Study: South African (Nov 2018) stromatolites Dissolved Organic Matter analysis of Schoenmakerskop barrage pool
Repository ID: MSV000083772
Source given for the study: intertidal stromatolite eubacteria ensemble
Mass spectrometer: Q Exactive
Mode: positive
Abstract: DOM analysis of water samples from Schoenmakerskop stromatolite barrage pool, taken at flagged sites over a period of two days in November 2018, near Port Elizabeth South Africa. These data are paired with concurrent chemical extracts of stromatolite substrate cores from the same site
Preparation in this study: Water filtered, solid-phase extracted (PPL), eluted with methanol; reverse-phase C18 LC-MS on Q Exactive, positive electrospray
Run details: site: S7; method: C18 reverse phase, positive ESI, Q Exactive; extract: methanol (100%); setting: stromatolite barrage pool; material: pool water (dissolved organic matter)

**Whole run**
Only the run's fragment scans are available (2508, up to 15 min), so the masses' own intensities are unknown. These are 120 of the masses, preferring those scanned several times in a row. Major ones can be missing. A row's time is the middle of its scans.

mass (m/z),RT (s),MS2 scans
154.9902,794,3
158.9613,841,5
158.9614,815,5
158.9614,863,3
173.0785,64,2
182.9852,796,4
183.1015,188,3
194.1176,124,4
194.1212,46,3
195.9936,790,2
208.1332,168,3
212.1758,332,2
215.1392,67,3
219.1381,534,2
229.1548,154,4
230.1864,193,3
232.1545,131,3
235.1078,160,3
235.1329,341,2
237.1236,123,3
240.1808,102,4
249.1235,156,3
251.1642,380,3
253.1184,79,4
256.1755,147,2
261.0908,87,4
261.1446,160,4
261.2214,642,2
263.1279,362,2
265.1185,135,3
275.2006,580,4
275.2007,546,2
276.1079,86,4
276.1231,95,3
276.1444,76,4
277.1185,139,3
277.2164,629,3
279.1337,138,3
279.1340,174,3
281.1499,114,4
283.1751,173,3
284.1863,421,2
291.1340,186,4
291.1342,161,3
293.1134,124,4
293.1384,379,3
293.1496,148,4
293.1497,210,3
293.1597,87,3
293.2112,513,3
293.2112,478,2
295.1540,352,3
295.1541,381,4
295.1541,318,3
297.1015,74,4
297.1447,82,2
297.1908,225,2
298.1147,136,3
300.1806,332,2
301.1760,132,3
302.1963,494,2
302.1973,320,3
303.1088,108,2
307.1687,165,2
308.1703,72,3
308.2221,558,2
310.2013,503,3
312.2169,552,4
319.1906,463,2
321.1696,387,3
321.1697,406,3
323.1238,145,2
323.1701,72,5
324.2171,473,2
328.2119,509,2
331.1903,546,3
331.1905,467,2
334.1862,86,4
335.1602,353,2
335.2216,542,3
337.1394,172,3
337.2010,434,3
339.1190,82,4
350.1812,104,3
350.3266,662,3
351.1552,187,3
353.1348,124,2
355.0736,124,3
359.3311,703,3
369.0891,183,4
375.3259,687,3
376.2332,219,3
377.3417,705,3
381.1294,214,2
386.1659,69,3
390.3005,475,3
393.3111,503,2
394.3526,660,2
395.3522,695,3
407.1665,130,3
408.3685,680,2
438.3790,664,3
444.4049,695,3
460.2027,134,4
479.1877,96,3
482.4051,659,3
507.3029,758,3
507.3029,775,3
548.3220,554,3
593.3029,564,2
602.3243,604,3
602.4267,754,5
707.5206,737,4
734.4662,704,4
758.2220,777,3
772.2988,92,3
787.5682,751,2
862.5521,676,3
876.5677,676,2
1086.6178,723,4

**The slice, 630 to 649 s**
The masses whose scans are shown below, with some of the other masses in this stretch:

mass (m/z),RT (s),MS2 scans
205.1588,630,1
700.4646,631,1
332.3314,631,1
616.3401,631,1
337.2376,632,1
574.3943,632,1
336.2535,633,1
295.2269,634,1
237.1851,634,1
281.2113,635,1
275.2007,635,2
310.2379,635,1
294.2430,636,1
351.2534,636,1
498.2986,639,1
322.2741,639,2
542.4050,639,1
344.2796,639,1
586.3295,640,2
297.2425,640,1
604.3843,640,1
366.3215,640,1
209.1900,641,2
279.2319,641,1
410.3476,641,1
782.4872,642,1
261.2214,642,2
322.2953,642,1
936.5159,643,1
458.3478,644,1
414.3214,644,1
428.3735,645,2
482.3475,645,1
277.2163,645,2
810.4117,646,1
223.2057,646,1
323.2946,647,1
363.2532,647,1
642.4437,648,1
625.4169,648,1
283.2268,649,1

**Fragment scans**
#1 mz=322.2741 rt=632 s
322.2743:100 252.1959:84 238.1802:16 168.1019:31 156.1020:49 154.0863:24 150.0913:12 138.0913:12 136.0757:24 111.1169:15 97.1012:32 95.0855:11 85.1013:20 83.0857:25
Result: Ion formula C20H36NO2+; adduct and structure open. Estimated probability 0.98.
Peak formulas, by exact mass: 322.2743 C20H36NO2+ precursor | 252.1959 C15H26NO2+ | 238.1802 C14H24NO2+ | 168.1019 C9H14NO2+ | 156.1020 C8H14NO2+ | 154.0863 C8H12NO2+ | 150.0913 C9H12NO+ | 138.0913 C8H12NO+ | 136.0757 C8H10NO+ | 111.1169 C8H15+ | 97.1012 C7H13+ | 95.0855 C7H11+ | 85.1013 C6H13+ | 83.0857 C6H11+

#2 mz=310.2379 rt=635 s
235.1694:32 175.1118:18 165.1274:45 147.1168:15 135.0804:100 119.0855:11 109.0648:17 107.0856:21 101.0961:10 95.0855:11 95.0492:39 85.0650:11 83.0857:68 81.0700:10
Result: Ion formula C18H32NO3+; adduct and structure open. Estimated probability 0.97.
Peak formulas, by exact mass: 235.1694 C15H23O2+ | 165.1274 C11H17O+ | 147.1168 C11H15+ | 119.0855 C9H11+ | 109.0648 C7H9O+ | 107.0856 C8H11+ | 101.0961 C6H13O+ | 95.0855 C7H11+ | 95.0492 C6H7O+ | 85.0650 C5H9O+ | 83.0857 C6H11+ | 81.0700 C6H9+

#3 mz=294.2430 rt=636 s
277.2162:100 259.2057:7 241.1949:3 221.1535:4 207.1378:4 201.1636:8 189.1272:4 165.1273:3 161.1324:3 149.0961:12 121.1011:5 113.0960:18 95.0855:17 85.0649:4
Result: C18H32NO2+; most likely C18H28O2 as [M+NH4]+. No structure assigned. Estimated probability 0.98.
Peak formulas, by exact mass: 277.2162 C18H29O2+ | 259.2057 C18H27O+ | 221.1535 C14H21O2+ | 207.1378 C13H19O2+ | 201.1636 C15H21+ | 149.0961 C10H13O+ | 113.0960 C7H13O+ | 95.0855 C7H11+ | 85.0649 C5H9O+

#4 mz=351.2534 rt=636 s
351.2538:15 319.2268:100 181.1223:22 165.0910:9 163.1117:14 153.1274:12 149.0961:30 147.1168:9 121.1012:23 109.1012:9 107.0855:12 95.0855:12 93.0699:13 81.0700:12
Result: C21H35O4+; most likely C21H34O4 as [M+H]+. No structure assigned. Estimated probability 0.75.
Peak formulas, by exact mass: 351.2538 C21H35O4+ precursor | 319.2268 C20H31O3+ | 181.1223 C11H17O2+ | 165.0910 C10H13O2+ | 163.1117 C11H15O+ | 153.1274 C10H17O+ | 149.0961 C10H13O+ | 147.1168 C11H15+ | 109.1012 C8H13+ | 107.0855 C8H11+ | 95.0855 C7H11+ | 93.0699 C7H9+ | 81.0700 C6H9+

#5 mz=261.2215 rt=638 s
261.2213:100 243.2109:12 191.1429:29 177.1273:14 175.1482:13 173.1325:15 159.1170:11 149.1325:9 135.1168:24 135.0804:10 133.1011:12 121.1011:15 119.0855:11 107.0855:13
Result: Ion formula C18H29O+; adduct and structure open. Estimated probability 1.00.
Peak formulas, by exact mass: 261.2213 C18H29O+ precursor | 243.2109 C18H27+ | 191.1429 C13H19O+ | 177.1273 C12H17O+ | 175.1482 C13H19+ | 173.1325 C13H17+ | 159.1170 C12H15+ | 149.1325 C11H17+ | 135.1168 C10H15+ | 119.0855 C9H11+ | 107.0855 C8H11+

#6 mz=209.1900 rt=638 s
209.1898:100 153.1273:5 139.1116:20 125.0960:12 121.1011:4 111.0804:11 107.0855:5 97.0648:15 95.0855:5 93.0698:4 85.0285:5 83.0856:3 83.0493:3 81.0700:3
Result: Ion formula C14H25O+; adduct and structure open. Estimated probability 1.00.
Peak formulas, by exact mass: 209.1898 C14H25O+ precursor | 153.1273 C10H17O+ | 139.1116 C9H15O+ | 125.0960 C8H13O+ | 111.0804 C7H11O+ | 107.0855 C8H11+ | 97.0648 C6H9O+ | 95.0855 C7H11+ | 93.0698 C7H9+ | 83.0856 C6H11+ | 83.0493 C5H7O+ | 81.0700 C6H9+

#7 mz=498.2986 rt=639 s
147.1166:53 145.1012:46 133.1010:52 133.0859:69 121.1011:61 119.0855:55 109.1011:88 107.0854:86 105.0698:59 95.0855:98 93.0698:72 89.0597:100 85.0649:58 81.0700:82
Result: Formula candidates: C26H45NO6P+ 0.62. The first would be C26H44NO6P as [M+H]+. If C26H45NO6P+: peaks explained: 147.1166 C11H15+, 119.0855 C9H11+, 109.1011 C8H13+, 107.0854 C8H11+, 105.0698 C8H9+, 95.0855 C7H11+, 93.0698 C7H9+, 85.0649 C5H9O+, 81.0700 C6H9+.

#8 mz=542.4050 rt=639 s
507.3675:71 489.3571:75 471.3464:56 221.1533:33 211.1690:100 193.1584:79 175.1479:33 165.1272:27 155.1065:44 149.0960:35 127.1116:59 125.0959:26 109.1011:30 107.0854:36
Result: C30H56NO7+; most likely C30H52O7 as [M+NH4]+. No structure assigned. Estimated probability 0.97.
Peak formulas, by exact mass: 507.3675 C30H51O6+ | 489.3571 C30H49O5+ | 471.3464 C30H47O4+ | 221.1533 C14H21O2+ | 211.1690 C13H23O2+ | 193.1584 C13H21O+ | 175.1479 C13H19+ | 165.1272 C11H17O+ | 155.1065 C9H15O2+ | 149.0960 C10H13O+ | 127.1116 C8H15O+ | 125.0959 C8H13O+ | 109.1011 C8H13+ | 107.0854 C8H11+

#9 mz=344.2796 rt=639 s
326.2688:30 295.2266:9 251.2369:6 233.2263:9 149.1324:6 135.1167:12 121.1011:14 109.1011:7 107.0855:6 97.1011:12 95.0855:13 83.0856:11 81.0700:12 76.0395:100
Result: Ion formula C19H38NO4+; adduct and structure open. Estimated probability 1.00.
Peak formulas, by exact mass: 326.2688 C19H36NO3+ | 295.2266 C18H31O3+ | 251.2369 C17H31O+ | 233.2263 C17H29+ | 149.1324 C11H17+ | 135.1167 C10H15+ | 109.1011 C8H13+ | 107.0855 C8H11+ | 97.1011 C7H13+ | 95.0855 C7H11+ | 83.0856 C6H11+ | 81.0700 C6H9+ | 76.0395 C2H6NO2+

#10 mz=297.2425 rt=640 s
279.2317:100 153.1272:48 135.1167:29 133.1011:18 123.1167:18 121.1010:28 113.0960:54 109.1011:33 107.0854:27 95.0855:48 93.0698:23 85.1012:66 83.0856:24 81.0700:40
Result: Ion formula C18H33O3+; adduct and structure open. Estimated probability 1.00. Likely class: Fatty Acyls.
Peak formulas, by exact mass: 279.2317 C18H31O2+ | 153.1272 C10H17O+ | 135.1167 C10H15+ | 123.1167 C9H15+ | 113.0960 C7H13O+ | 109.1011 C8H13+ | 107.0854 C8H11+ | 95.0855 C7H11+ | 93.0698 C7H9+ | 85.1012 C6H13+ | 83.0856 C6H11+ | 81.0700 C6H9+

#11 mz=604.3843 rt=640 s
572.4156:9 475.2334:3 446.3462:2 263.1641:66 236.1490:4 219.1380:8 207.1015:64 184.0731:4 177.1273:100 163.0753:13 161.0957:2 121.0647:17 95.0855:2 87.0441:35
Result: [M+NH4]+ of C34H50O8, probably Cc1cc(CCC(=O)OCCOCCOCCOC(=O)CCc2cc(C)c(O)c(C(C)(C)C)c2)cc(C(C)(C)C)c1O. Estimated probability 0.84.
Ranked candidates for C34H50O8 [M+NH4]+: Cc1cc(CCC(=O)OCCOCCOCCOC(=O)CCc2cc(C)c(O)c(C(C)(C)C)c2)cc(C(C)(C)C)c1O: 0.84 | something else: 0.16
Peak formulas, by exact mass: 263.1641 C16H23O3+ from *CCOC(=O)CCc1cc(C)c(O)c(C(C)(C)C)c1 | 219.1380 C14H19O2+ from *C(=O)CCc1cc(C)c(O)c(C(C)(C)C)c1 | 207.1015 C12H15O3+ | 177.1273 C12H17O+ from *Cc1cc(C)c(O)c(C(C)(C)C)c1 | 163.0753 C10H11O2+ | 121.0647 C8H9O+ | 87.0441 C4H7O2+

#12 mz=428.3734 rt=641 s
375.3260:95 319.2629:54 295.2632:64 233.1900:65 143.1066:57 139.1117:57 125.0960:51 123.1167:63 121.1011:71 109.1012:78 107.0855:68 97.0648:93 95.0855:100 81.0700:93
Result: Best ion formula, uncertain: C25H50NO4+. Estimated probability 0.61.
Peak formulas, by exact mass: 375.3260 C25H43O2+ | 295.2632 C19H35O2+ | 233.1900 C16H25O+ | 143.1066 C8H15O2+ | 139.1117 C9H15O+ | 125.0960 C8H13O+ | 123.1167 C9H15+ | 109.1012 C8H13+ | 107.0855 C8H11+ | 97.0648 C6H9O+ | 95.0855 C7H11+ | 81.0700 C6H9+

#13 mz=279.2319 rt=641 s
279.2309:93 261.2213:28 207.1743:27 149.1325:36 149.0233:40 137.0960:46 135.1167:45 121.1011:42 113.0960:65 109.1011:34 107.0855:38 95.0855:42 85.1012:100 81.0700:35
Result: Ion formula C18H31O2+; adduct and structure open. Estimated probability 1.00.
Peak formulas, by exact mass: 279.2309 C18H31O2+ precursor | 261.2213 C18H29O+ | 207.1743 C14H23O+ | 149.1325 C11H17+ | 137.0960 C9H13O+ | 135.1167 C10H15+ | 113.0960 C7H13O+ | 109.1011 C8H13+ | 107.0855 C8H11+ | 95.0855 C7H11+ | 85.1012 C6H13+ | 81.0700 C6H9+

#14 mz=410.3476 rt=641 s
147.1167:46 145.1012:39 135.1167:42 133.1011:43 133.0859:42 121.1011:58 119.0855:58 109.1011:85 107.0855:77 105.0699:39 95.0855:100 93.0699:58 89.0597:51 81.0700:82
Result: Tentatively 2-[2-[2-[2-(2-undecoxyethoxy)ethoxy]ethoxy]ethoxy]ethanol, CCCCCCCCCCCOCCOCCOCCOCCOCCO or a related isomer (C21H44O6, [M+NH4]+). Estimated probability 0.60. Likely class: Organooxygen compounds. This scan alone may not settle the call.
Peak formulas, by exact mass: 147.1167 C11H15+ | 135.1167 C10H15+ | 119.0855 C9H11+ | 109.1011 C8H13+ | 107.0855 C8H11+ | 105.0699 C8H9+ | 95.0855 C7H11+ | 93.0699 C7H9+ | 81.0700 C6H9+

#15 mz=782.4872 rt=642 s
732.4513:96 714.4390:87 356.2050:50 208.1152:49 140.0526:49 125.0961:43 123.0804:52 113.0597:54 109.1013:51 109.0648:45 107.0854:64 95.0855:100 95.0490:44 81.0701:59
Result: Fragments with one fitting formula: 125.0961 C8H13O+, 113.0597 C6H9O2+, 109.1013 C8H13+, 109.0648 C7H9O+, 107.0854 C8H11+, 95.0855 C7H11+, 95.0490 C6H7O+, 81.0701 C6H9+.

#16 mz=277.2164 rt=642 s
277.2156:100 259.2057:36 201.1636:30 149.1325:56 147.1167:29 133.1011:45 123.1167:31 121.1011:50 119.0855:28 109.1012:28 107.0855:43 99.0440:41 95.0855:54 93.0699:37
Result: Ion formula C18H29O2+; adduct and structure open. Estimated probability 1.00.
Peak formulas, by exact mass: 277.2156 C18H29O2+ precursor | 259.2057 C18H27O+ | 201.1636 C15H21+ | 149.1325 C11H17+ | 147.1167 C11H15+ | 123.1167 C9H15+ | 119.0855 C9H11+ | 109.1012 C8H13+ | 107.0855 C8H11+ | 99.0440 C5H7O2+ | 95.0855 C7H11+ | 93.0699 C7H9+

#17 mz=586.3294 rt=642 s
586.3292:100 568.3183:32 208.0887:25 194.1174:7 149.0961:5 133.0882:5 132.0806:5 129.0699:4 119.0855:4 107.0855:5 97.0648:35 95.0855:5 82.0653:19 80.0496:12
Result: Losses from the precursor: H2O to 568.3183. Formula candidates: C33H49NO6P+ 0.83. If C33H49NO6P+: assigned product ions: 568.3183 C33H47NO5P+, 194.1174 C11H16NO2+, 149.0961 C10H13O+, 132.0806 C9H10N+, 129.0699 C10H9+, 119.0855 C9H11+, 107.0855 C8H11+, 97.0648 C6H9O+, 95.0855 C7H11+, 82.0653 C5H8N+, 80.0496 C5H6N+.

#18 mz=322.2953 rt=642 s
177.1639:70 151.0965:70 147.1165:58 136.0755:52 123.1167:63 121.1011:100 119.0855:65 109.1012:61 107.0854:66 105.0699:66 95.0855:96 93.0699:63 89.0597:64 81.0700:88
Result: C17H40NO4+; most likely C17H36O4 as [M+NH4]+. No structure assigned. Estimated probability 0.91. Likely class: Organooxygen compounds. This scan alone may not settle the call.
Ranked candidates for C17H36O4 [M+NH4]+: 2-[2-(2-undecoxyethoxy)ethoxy]ethanol, CCCCCCCCCCCOCCOCCOCCO: 0.42 | something else: 0.58
Peak formulas, by exact mass: 177.1639 C13H21+ | 151.0965 C6H15O4+ | 147.1165 C11H15+ | 123.1167 C9H15+ | 119.0855 C9H11+ | 109.1012 C8H13+ | 107.0854 C8H11+ | 105.0699 C8H9+ | 95.0855 C7H11+ | 93.0699 C7H9+ | 81.0700 C6H9+

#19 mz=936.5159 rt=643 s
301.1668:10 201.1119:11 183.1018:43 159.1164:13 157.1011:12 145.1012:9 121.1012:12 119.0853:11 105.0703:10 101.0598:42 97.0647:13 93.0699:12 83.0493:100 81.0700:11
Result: Best ion formula, uncertain: C45H78NO19+. Estimated probability 0.57.
Peak formulas, by exact mass: 201.1119 C10H17O4+ | 183.1018 C10H15O3+ | 159.1164 C12H15+ | 157.1011 C12H13+ | 119.0853 C9H11+ | 105.0703 C8H9+ | 101.0598 C5H9O2+ | 97.0647 C6H9O+ | 93.0699 C7H9+ | 83.0493 C5H7O+ | 81.0700 C6H9+

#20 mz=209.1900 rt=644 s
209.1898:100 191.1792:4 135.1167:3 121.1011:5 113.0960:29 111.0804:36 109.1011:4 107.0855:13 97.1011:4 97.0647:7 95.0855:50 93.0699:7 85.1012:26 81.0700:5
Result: Ion formula C14H25O+; adduct and structure open. Estimated probability 1.00.
Peak formulas, by exact mass: 209.1898 C14H25O+ precursor | 191.1792 C14H23+ | 135.1167 C10H15+ | 113.0960 C7H13O+ | 111.0804 C7H11O+ | 109.1011 C8H13+ | 107.0855 C8H11+ | 97.1011 C7H13+ | 97.0647 C6H9O+ | 95.0855 C7H11+ | 93.0699 C7H9+ | 85.1012 C6H13+ | 81.0700 C6H9+

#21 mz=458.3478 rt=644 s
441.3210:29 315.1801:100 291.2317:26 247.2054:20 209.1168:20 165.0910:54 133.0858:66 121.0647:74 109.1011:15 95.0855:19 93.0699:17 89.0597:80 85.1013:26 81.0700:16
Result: C25H48NO6+; most likely C25H44O6 as [M+NH4]+. No structure assigned. Estimated probability 0.96.
Ranked candidates for C25H44O6 [M+NH4]+: CCCCCCC(C)(C)c1ccc(OCCOCCOCCOCCOCCO)cc1: 0.28 | CCCCCCCCCc1ccc(OCCOCCOCCOCCOCCO)cc1: 0.14 | something else: 0.58
Peak formulas, by exact mass: 441.3210 C25H45O6+ | 315.1801 C16H27O6+ | 247.2054 C17H27O+ | 209.1168 C12H17O3+ | 165.0910 C10H13O2+ | 121.0647 C8H9O+ | 109.1011 C8H13+ | 95.0855 C7H11+ | 93.0699 C7H9+ | 85.1013 C6H13+ | 81.0700 C6H9+

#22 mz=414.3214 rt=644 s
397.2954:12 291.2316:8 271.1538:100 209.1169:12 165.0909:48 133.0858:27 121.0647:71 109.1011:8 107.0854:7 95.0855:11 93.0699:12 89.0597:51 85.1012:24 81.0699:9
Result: C23H44NO5+; most likely C23H40O5 as [M+NH4]+. No structure assigned. Estimated probability 0.97.
Peak formulas, by exact mass: 397.2954 C23H41O5+ | 271.1538 C14H23O5+ | 209.1169 C12H17O3+ | 165.0909 C10H13O2+ | 121.0647 C8H9O+ | 109.1011 C8H13+ | 107.0854 C8H11+ | 95.0855 C7H11+ | 93.0699 C7H9+ | 85.1012 C6H13+ | 81.0699 C6H9+

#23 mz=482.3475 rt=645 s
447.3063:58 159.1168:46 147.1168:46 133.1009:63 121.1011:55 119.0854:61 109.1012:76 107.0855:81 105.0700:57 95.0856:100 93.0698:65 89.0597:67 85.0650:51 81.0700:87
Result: C27H48NO6+; most likely C27H44O6 as [M+NH4]+. No structure assigned. This scan alone may not settle the call. Estimated probability 0.84.
Peak formulas, by exact mass: 159.1168 C12H15+ | 147.1168 C11H15+ | 119.0854 C9H11+ | 109.1012 C8H13+ | 107.0855 C8H11+ | 105.0700 C8H9+ | 95.0856 C7H11+ | 93.0698 C7H9+ | 85.0650 C5H9O+ | 81.0700 C6H9+

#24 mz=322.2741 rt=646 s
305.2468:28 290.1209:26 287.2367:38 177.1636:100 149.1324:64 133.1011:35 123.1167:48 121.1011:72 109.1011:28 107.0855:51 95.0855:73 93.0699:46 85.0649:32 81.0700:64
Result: Ion formula C20H36NO2+; adduct and structure open. Estimated probability 1.00.
Peak formulas, by exact mass: 305.2468 C20H33O2+ | 287.2367 C20H31O+ | 177.1636 C13H21+ | 149.1324 C11H17+ | 123.1167 C9H15+ | 109.1011 C8H13+ | 107.0855 C8H11+ | 95.0855 C7H11+ | 93.0699 C7H9+ | 85.0649 C5H9O+ | 81.0700 C6H9+

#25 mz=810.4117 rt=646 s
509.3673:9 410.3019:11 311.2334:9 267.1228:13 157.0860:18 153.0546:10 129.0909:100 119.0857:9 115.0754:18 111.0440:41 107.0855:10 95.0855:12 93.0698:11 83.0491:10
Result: Fragments with one fitting formula: 157.0860 C8H13O3+, 153.0546 C8H9O3+, 129.0909 C7H13O2+, 119.0857 C9H11+, 115.0754 C6H11O2+, 111.0440 C6H7O2+, 107.0855 C8H11+, 95.0855 C7H11+, 93.0698 C7H9+, 83.0491 C5H7O+.

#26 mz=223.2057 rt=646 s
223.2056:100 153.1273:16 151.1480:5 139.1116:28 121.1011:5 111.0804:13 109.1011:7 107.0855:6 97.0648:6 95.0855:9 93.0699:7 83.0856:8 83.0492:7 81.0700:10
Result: C15H27O+; most likely C15H26O as [M+H]+. No structure assigned. Estimated probability 0.99.
Peak formulas, by exact mass: 223.2056 C15H27O+ precursor | 153.1273 C10H17O+ | 151.1480 C11H19+ | 139.1116 C9H15O+ | 111.0804 C7H11O+ | 109.1011 C8H13+ | 107.0855 C8H11+ | 97.0648 C6H9O+ | 95.0855 C7H11+ | 93.0699 C7H9+ | 83.0856 C6H11+ | 83.0492 C5H7O+ | 81.0700 C6H9+

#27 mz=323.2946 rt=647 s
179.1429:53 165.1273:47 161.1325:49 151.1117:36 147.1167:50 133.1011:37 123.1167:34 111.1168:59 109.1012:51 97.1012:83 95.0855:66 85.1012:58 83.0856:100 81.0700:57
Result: A weak lead: FA 18:2 ester of propanol, C21H38O2, [M+H]+. Estimated probability 0.67.
Peak formulas, by exact mass: 179.1429 C12H19O+ | 165.1273 C11H17O+ | 161.1325 C12H17+ | 151.1117 C10H15O+ | 147.1167 C11H15+ | 123.1167 C9H15+ | 111.1168 C8H15+ | 109.1012 C8H13+ | 97.1012 C7H13+ | 95.0855 C7H11+ | 85.1012 C6H13+ | 83.0856 C6H11+ | 81.0700 C6H9+

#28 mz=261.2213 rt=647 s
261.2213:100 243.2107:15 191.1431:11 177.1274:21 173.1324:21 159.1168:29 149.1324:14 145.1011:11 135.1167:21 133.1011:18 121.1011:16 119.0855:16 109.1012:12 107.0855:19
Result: Ion formula C18H29O+; adduct and structure open. Estimated probability 1.00.
Peak formulas, by exact mass: 261.2213 C18H29O+ precursor | 243.2107 C18H27+ | 191.1431 C13H19O+ | 177.1274 C12H17O+ | 173.1324 C13H17+ | 159.1168 C12H15+ | 149.1324 C11H17+ | 135.1167 C10H15+ | 119.0855 C9H11+ | 109.1012 C8H13+ | 107.0855 C8H11+

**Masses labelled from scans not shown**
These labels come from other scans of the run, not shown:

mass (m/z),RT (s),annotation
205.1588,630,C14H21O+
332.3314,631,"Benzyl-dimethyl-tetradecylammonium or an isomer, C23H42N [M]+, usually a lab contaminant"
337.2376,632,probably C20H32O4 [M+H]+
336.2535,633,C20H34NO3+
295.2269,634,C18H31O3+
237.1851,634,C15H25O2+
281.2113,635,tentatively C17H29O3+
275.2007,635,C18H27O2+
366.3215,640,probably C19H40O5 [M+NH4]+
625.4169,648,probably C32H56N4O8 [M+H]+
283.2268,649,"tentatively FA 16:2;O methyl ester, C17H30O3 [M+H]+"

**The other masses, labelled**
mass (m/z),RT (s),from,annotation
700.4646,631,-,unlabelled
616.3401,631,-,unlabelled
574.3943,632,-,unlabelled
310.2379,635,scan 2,C18H32NO3+
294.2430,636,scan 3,probably C18H28O2 [M+NH4]+
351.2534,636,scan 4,probably C21H34O4 [M+H]+
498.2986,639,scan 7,unlabelled
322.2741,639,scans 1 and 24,C20H36NO2+
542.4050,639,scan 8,probably C30H52O7 [M+NH4]+
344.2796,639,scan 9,C19H38NO4+
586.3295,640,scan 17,unlabelled
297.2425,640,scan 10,C18H33O3+
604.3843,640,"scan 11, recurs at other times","likely Cc1cc(CCC(=O)OCCOCCOCCOC(=O)CCc2cc(C)c(O)c(C(C)(C)C)c2)cc(C(C)(C)C)c1O, C34H50O8 [M+NH4]+, usually a lab contaminant (perhaps background, or a peak's tail)"
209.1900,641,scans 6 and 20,C14H25O+
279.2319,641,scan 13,C18H31O2+
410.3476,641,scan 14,"tentatively 2-[2-[2-[2-(2-undecoxyethoxy)ethoxy]ethoxy]ethoxy]ethanol or an isomer, C21H44O6 [M+NH4]+, usually a lab contaminant"
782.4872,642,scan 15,unlabelled
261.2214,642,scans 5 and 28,C18H29O+
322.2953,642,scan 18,probably C17H36O4 [M+NH4]+
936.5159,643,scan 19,tentatively C45H78NO19+
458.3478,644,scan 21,probably C25H44O6 [M+NH4]+
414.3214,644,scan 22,probably C23H40O5 [M+NH4]+
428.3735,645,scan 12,tentatively C25H50NO4+
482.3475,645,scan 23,probably C27H44O6 [M+NH4]+
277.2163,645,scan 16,C18H29O2+
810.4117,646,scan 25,unlabelled
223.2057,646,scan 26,probably C15H26O [M+H]+
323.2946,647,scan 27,"tentatively FA 18:2 ester of propanol, C21H38O2 [M+H]+"
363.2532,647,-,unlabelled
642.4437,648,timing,probably [M+NH4]+ of the molecule that gives 625.4169 (C32H56N4O8)

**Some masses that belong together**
- At 648 s, 2 masses probably come from one molecule, C32H56N4O8: 625.4169 [M+H]+ and 642.4437 [M+NH4]+.